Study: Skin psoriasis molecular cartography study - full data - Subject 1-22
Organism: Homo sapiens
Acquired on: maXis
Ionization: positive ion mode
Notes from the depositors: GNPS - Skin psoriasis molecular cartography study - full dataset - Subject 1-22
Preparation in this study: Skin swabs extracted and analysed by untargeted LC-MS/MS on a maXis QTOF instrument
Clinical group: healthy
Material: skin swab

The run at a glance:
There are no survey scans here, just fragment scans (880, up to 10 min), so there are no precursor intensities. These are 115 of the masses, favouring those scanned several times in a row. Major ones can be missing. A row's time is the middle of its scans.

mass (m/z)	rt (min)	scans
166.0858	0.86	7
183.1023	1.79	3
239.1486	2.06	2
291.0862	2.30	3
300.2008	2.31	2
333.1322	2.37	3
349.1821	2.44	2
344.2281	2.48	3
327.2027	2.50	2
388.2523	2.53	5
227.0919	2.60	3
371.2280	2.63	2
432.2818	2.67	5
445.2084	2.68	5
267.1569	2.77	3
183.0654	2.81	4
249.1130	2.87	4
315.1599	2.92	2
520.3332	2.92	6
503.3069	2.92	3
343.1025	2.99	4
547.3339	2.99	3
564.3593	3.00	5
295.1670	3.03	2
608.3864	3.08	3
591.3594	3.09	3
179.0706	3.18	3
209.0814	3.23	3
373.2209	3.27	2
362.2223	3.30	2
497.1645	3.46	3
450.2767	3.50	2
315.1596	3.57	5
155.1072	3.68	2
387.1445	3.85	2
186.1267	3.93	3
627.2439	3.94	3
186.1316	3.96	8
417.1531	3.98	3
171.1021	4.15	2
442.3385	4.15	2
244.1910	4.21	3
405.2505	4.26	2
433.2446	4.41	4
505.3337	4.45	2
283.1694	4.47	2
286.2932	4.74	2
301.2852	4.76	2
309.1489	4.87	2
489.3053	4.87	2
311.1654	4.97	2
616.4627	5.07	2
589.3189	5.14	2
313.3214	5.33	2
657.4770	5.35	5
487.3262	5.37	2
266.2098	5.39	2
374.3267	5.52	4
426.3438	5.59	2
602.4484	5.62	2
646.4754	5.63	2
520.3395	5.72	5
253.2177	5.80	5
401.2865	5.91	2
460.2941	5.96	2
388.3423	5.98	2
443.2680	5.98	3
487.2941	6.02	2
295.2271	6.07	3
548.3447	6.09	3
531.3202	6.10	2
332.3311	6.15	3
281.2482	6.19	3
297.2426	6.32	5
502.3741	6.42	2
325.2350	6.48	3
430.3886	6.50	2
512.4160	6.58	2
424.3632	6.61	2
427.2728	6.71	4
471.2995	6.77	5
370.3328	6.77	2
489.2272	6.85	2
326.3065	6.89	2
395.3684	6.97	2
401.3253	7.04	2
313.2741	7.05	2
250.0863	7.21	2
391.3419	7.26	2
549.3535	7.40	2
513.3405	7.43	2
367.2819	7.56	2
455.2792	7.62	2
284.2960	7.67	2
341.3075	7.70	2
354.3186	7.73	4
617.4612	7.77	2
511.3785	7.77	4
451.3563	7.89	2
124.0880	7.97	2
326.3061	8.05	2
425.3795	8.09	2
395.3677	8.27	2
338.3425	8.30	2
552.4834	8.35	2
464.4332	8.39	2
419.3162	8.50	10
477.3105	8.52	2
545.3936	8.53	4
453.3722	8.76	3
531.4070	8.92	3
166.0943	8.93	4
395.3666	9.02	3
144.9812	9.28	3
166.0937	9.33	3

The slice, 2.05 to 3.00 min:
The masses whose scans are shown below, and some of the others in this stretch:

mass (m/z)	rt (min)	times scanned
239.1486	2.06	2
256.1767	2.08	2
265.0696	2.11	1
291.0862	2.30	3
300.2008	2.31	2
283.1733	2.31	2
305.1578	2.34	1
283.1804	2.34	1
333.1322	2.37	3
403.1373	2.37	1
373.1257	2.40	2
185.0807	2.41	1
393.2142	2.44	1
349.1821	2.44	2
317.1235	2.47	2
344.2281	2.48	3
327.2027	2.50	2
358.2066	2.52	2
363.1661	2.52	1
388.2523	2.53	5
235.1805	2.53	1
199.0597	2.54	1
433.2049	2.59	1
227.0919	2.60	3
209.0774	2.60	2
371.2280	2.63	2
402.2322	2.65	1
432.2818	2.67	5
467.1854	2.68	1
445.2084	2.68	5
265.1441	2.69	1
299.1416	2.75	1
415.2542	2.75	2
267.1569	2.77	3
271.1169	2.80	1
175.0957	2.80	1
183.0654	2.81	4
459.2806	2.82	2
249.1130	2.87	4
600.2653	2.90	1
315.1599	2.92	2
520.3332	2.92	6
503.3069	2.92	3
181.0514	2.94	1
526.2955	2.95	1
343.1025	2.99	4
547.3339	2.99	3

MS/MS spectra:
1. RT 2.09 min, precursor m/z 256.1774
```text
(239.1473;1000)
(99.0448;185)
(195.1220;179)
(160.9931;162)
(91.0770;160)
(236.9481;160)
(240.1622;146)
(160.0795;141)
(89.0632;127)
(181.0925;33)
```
[M+NH4]+ of C10H22O6, probably pentaethylene glycol, OCCOCCOCCOCCOCCO. A better scan would help confirm this. Confidence 0.75.
Candidates for C10H22O6 [M+NH4]+, with the chance of each:
pentaethylene glycol, OCCOCCOCCOCCOCCO, p=0.75
none of these, p=0.25
Annotated peaks:
m/z 99.0448 C5H7O2+
m/z 195.1220 C8H19O5+
m/z 239.1473 C10H23O6+

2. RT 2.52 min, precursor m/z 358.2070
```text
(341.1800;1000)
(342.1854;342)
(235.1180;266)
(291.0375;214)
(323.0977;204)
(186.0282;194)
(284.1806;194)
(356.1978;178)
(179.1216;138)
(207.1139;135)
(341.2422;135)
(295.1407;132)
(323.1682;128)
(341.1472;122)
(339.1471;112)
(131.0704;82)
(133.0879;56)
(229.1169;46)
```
Tentative composition C15H28N5O5+.

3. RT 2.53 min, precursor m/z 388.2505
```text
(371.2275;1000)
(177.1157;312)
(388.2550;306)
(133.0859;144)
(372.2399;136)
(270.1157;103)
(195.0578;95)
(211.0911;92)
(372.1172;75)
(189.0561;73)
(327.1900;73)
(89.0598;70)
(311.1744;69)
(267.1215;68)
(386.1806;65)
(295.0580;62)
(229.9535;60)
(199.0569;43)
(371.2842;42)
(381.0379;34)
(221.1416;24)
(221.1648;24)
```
Tentative composition C16H38NO9+. A better scan would help confirm this. Confidence 0.52.
Annotated peaks:
m/z 89.0598 C4H9O2+
m/z 133.0859 C6H13O3+
m/z 177.1157 C11H15NO+•
m/z 371.2275 C16H35O9+
m/z 388.2550 C16H38NO9+ (precursor)

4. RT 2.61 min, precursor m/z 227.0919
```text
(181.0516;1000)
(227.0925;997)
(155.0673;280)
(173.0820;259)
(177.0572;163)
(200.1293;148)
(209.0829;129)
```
The ion is C11H15O5+. A better scan would help confirm this. Some main peaks are unassigned, so the spectrum may be mixed.

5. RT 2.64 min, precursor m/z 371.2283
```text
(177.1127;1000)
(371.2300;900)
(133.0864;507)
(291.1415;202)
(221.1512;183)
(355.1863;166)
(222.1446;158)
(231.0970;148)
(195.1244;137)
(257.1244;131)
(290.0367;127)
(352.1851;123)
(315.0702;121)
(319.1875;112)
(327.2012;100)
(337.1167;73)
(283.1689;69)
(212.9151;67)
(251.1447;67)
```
Tentative composition C16H35O9+. A better scan would help confirm this. Confidence 0.88.
Annotated peaks:
m/z 133.0864 C6H13O3+
m/z 177.1127 C8H17O4+
m/z 257.1244 C9H21O8+
m/z 291.1415 C13H23O7+
m/z 327.2012 C14H31O8+
m/z 371.2300 C16H35O9+ (precursor)

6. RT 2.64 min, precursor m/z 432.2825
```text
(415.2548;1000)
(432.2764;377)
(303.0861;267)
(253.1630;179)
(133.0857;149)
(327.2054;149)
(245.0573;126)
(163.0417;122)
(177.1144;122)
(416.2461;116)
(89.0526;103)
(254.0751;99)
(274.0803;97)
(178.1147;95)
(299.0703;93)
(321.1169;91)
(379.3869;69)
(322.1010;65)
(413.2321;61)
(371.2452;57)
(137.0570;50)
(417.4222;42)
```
[M+NH4]+ of C18H38O10, probably Nonaethylene glycol, OCCOCCOCCOCCOCCOCCOCCOCCOCCO. A better scan would help confirm this. Confidence 0.73.
Candidates for C18H38O10 [M+NH4]+, with the chance of each:
Nonaethylene glycol, OCCOCCOCCOCCOCCOCCOCCOCCOCCO, p=0.73
none of these, p=0.27
Annotated peaks:
m/z 133.0857 C6H13O3+
m/z 177.1144 C11H15NO+•
m/z 253.1630 C11H25O6+
m/z 327.2054 C17H29NO5+•
m/z 415.2548 C18H39O10+
m/z 416.2461 C17H38NO10+
m/z 432.2764 C18H42NO10+ (precursor)

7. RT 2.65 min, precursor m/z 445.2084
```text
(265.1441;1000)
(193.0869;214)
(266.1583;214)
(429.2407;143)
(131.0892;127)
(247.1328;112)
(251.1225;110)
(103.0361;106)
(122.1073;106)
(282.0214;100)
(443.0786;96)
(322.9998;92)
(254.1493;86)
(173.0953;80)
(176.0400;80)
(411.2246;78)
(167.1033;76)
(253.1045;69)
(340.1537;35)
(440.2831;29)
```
[M+H]+ of C21H32O10; probably dihydrophaseic acid 4-O-glucoside, CC(C=CC1(O)C2(C)COC1(C)CC(OC1OC(CO)C(O)C(O)C1O)C2)=CC(=O)O or a near isomer. Confidence 0.77.
Annotated peaks:
m/z 173.0953 C12H13O+
m/z 193.0869 C11H13O3+
m/z 247.1328 C15H19O3+
m/z 265.1441 C15H21O4+

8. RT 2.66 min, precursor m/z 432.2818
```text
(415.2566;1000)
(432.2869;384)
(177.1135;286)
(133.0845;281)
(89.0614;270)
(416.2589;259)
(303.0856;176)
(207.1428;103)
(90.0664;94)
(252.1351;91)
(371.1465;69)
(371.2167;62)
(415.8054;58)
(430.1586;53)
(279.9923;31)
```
Tentative composition C18H42NO10+. A better scan would help confirm this. Confidence 0.84.
Annotated peaks:
m/z 177.1135 C11H15NO+•
m/z 415.2566 C18H39O10+

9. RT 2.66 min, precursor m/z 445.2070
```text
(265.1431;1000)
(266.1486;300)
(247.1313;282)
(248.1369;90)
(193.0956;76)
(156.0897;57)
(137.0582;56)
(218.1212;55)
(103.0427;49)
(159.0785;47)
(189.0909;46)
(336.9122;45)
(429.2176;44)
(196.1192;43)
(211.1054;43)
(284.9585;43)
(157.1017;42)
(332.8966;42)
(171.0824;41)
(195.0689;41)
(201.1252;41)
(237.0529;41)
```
C21H33O10+; most likely C21H32O10 as [M+H]+. No structure assigned. Confidence 0.80.
Candidates for C21H32O10 [M+H]+, with the chance of each:
dihydrophaseic acid 4-O-glucoside, CC(C=CC1(O)C2(C)COC1(C)CC(OC1OC(CO)C(O)C(O)C1O)C2)=CC(=O)O, p=0.14
none of these, p=0.86
Annotated peaks:
m/z 157.1017 C12H13+
m/z 189.0909 C12H13O2+
m/z 237.0529 C15H9O3+
m/z 247.1313 C15H19O3+
m/z 265.1431 C15H21O4+

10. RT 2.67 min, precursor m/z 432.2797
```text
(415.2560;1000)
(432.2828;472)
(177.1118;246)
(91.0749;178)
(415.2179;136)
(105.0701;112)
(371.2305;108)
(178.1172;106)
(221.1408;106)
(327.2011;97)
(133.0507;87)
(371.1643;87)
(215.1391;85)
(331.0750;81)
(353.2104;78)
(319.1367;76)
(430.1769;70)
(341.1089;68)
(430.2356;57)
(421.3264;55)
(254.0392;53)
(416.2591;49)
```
Tentative composition C18H42NO10+. Another ion of the same compound would help confirm this. Confidence 0.59.
Annotated peaks:
m/z 91.0749 C4H11O2+
m/z 105.0701 C8H9+
m/z 177.1118 C8H17O4+
m/z 221.1408 C13H19NO2+•
m/z 327.2011 C14H31O8+
m/z 415.2560 C18H39O10+
m/z 432.2828 C18H42NO10+ (precursor)

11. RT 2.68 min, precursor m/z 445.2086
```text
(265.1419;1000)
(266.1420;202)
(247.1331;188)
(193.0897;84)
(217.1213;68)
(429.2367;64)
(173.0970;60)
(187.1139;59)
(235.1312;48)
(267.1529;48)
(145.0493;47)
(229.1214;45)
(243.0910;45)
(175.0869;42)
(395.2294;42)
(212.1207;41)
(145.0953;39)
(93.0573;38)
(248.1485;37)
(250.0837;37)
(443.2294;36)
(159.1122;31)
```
Tentatively dihydrophaseic acid 4-O-glucoside, CC(C=CC1(O)C2(C)COC1(C)CC(OC1OC(CO)C(O)C(O)C1O)C2)=CC(=O)O or a related isomer (C21H32O10, [M+H]+). Confidence 0.67. Class: Prenol lipids.
Annotated peaks:
m/z 145.0493 C6H9O4+
m/z 173.0970 C12H13O+
m/z 217.1213 C14H17O2+
m/z 229.1214 C15H17O2+
m/z 235.1312 C14H19O3+
m/z 247.1331 C15H19O3+
m/z 265.1419 C15H21O4+

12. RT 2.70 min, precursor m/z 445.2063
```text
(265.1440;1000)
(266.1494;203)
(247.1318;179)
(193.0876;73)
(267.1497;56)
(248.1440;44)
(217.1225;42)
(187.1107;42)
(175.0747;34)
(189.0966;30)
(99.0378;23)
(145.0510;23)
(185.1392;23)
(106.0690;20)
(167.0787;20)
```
Tentatively dihydrophaseic acid 4-O-glucoside, CC(C=CC1(O)C2(C)COC1(C)CC(OC1OC(CO)C(O)C(O)C1O)C2)=CC(=O)O or a related isomer (C21H32O10, [M+H]+). Confidence 0.69. Class: Prenol lipids.
Annotated peaks:
m/z 187.1107 C13H15O+
m/z 217.1225 C14H17O2+
m/z 247.1318 C15H19O3+
m/z 265.1440 C15H21O4+

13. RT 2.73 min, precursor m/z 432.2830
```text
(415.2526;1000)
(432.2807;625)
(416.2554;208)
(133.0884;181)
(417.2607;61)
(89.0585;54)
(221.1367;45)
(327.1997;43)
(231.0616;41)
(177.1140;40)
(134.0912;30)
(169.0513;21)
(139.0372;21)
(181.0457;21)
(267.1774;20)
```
[M+NH4]+ of C18H38O10, probably Nonaethylene glycol, OCCOCCOCCOCCOCCOCCOCCOCCOCCO. Confidence 0.85. Class: Organooxygen compounds.
Candidates for C18H38O10 [M+NH4]+, with the chance of each:
Nonaethylene glycol, OCCOCCOCCOCCOCCOCCOCCOCCOCCO, p=0.85
none of these, p=0.15
Annotated peaks:
m/z 89.0585 C4H9O2+
m/z 221.1367 C10H21O5+
m/z 327.1997 C14H31O8+
m/z 415.2526 C18H39O10+
m/z 432.2807 C18H42NO10+ (precursor)

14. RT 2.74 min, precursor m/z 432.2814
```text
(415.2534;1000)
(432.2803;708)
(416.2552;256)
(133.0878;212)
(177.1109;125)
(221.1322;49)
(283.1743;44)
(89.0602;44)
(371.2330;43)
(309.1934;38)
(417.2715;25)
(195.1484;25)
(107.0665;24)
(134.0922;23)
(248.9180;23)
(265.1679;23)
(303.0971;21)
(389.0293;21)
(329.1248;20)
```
The ion is C18H42NO10+. Confidence 1.00. Class: Organooxygen compounds.
Annotated peaks:
m/z 89.0602 C4H9O2+
m/z 177.1109 C8H17O4+
m/z 221.1322 C17H17+
m/z 283.1743 C12H27O7+
m/z 415.2534 C18H39O10+
m/z 432.2803 C18H42NO10+ (precursor)

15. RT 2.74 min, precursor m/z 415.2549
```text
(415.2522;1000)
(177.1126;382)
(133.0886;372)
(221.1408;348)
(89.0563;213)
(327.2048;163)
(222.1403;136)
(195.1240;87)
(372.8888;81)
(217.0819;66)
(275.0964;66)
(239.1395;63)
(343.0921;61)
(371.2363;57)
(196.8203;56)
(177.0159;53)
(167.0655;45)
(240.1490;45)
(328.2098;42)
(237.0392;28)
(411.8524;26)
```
Elutes with scan 6, and the two masses fit one molecule, C18H38O10, as [M+NH4]+ there and [M+H]+ here. [M+H]+ of C18H38O10, probably Nonaethylene glycol, OCCOCCOCCOCCOCCOCCOCCOCCOCCO.

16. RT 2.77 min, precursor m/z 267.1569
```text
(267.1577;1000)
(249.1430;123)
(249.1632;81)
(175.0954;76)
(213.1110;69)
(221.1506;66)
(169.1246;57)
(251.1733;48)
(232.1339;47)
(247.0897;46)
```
Tentative composition C15H23O4+. A better scan would help confirm this.

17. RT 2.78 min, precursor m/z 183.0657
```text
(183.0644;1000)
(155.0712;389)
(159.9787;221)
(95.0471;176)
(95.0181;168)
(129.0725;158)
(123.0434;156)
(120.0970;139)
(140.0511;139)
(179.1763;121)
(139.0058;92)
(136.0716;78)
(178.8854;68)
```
C9H11O4+; most likely C9H10O4 as [M+H]+. No structure assigned.

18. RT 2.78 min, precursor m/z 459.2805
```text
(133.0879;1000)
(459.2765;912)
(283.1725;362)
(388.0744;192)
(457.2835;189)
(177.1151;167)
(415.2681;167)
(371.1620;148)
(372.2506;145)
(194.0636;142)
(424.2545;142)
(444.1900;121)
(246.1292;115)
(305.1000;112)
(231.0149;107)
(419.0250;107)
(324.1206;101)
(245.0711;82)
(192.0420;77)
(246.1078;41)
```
The ion is C20H43O11+. A better scan would help confirm this. Some main peaks are unassigned, so the spectrum may be mixed.

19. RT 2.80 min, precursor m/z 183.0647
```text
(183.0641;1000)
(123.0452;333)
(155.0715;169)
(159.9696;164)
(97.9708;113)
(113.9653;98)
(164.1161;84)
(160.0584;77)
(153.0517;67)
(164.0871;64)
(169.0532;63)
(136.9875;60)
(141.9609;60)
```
The ion is C9H11O4+. A better scan would help confirm this.

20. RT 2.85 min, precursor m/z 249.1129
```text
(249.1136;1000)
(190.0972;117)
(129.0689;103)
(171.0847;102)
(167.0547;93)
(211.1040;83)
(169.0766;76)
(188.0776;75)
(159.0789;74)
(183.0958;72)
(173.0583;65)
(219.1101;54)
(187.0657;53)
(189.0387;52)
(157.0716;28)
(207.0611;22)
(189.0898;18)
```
The ion is C14H17O4+. A better scan would help confirm this.

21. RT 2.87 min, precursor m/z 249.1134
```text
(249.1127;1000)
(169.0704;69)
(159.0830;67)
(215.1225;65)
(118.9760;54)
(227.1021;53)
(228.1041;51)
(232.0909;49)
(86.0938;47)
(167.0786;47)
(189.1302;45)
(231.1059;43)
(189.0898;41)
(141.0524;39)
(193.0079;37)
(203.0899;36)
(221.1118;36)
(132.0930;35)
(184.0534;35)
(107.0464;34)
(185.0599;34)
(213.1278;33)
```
Tentative composition C14H17O4+. A better scan would help confirm this.

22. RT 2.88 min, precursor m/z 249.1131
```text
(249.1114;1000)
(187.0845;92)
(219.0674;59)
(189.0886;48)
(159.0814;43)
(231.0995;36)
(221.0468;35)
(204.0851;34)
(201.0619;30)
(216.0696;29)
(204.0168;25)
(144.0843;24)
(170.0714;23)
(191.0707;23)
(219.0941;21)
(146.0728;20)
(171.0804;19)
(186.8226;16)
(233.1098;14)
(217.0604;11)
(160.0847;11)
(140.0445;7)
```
Tentative composition C14H17O4+. A better scan would help confirm this.

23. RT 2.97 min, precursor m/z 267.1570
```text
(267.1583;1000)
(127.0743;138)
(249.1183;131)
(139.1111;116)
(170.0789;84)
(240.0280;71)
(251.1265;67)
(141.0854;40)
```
Tentative composition C15H23O4+. A better scan would help confirm this.

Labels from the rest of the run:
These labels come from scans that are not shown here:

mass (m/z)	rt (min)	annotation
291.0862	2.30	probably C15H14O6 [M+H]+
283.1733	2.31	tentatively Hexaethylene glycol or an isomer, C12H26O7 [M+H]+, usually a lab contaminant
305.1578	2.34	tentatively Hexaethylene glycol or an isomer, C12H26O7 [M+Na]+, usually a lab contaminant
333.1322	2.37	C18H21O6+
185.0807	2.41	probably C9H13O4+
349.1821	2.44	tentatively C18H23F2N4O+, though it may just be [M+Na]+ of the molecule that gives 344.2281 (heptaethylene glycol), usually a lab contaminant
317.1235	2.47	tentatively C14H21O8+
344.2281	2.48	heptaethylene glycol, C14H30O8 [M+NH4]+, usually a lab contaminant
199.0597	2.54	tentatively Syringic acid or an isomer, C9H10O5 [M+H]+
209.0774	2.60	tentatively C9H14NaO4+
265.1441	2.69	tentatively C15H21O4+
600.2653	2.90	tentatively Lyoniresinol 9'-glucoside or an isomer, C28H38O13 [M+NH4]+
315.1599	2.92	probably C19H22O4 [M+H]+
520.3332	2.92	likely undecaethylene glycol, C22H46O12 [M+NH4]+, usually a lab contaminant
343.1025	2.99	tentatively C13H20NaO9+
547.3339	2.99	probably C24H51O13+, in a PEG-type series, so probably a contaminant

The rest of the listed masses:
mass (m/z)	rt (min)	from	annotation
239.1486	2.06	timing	probably [M+H]+ of the molecule that gives 256.1767 (likely pentaethylene glycol), usually a lab contaminant
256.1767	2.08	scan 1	likely pentaethylene glycol, C10H22O6 [M+NH4]+, usually a lab contaminant
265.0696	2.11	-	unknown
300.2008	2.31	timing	probably [M+NH4]+ of the molecule that gives 283.1733 (tentatively Hexaethylene glycol or an isomer), usually a lab contaminant
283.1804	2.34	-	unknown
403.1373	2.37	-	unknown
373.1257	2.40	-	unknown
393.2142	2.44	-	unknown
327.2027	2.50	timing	probably [M+H]+ of the molecule that gives 344.2281 (heptaethylene glycol), usually a lab contaminant
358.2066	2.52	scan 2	tentatively C15H28N5O5+
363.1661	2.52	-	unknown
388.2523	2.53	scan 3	tentatively C16H38NO9+
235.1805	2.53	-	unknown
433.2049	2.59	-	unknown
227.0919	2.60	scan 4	probably C11H15O5+ (the spectrum may be mixed)
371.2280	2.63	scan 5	tentatively C16H35O9+, in a PEG-type series, so probably a contaminant
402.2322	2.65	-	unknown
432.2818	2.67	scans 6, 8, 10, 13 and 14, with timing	probably [M+NH4]+ of the molecule that gives 415.2542 (likely Nonaethylene glycol), usually a lab contaminant
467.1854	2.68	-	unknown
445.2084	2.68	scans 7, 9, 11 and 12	likely dihydrophaseic acid 4-O-glucoside or an isomer, C21H32O10 [M+H]+
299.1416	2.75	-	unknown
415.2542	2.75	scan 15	likely Nonaethylene glycol, C18H38O10 [M+H]+, usually a lab contaminant
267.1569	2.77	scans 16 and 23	tentatively C15H23O4+
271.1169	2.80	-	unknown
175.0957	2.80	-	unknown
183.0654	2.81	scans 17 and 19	probably C9H10O4 [M+H]+
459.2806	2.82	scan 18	probably C20H43O11+ (the spectrum may be mixed), in a PEG-type series, so probably a contaminant
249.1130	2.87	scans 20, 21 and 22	probably C14H17O4+
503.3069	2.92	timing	probably [M+H]+ of the molecule that gives 520.3332 (likely undecaethylene glycol), usually a lab contaminant
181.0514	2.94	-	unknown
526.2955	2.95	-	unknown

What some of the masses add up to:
- At 2.08 min, 2 masses probably come from one molecule, likely pentaethylene glycol (C10H22O6), usually a lab contaminant: 256.1767 [M+NH4]+ and 239.1486 [M+H]+.
- At 2.31 min, 2 masses probably come from one molecule, tentatively Hexaethylene glycol or an isomer (C12H26O7), usually a lab contaminant: 283.1733 [M+H]+ and 300.2008 [M+NH4]+.
- At 2.48 min, 2 masses probably come from one molecule, heptaethylene glycol (C14H30O8), usually a lab contaminant: 344.2281 [M+NH4]+ and 327.2027 [M+H]+.
- At 2.75 min, 2 masses probably come from one molecule, likely Nonaethylene glycol (C18H38O10), usually a lab contaminant: 415.2542 [M+H]+ and 432.2818 [M+NH4]+.
- At 2.92 min, 2 masses probably come from one molecule, likely undecaethylene glycol (C22H46O12), usually a lab contaminant: 520.3332 [M+NH4]+ and 503.3069 [M+H]+.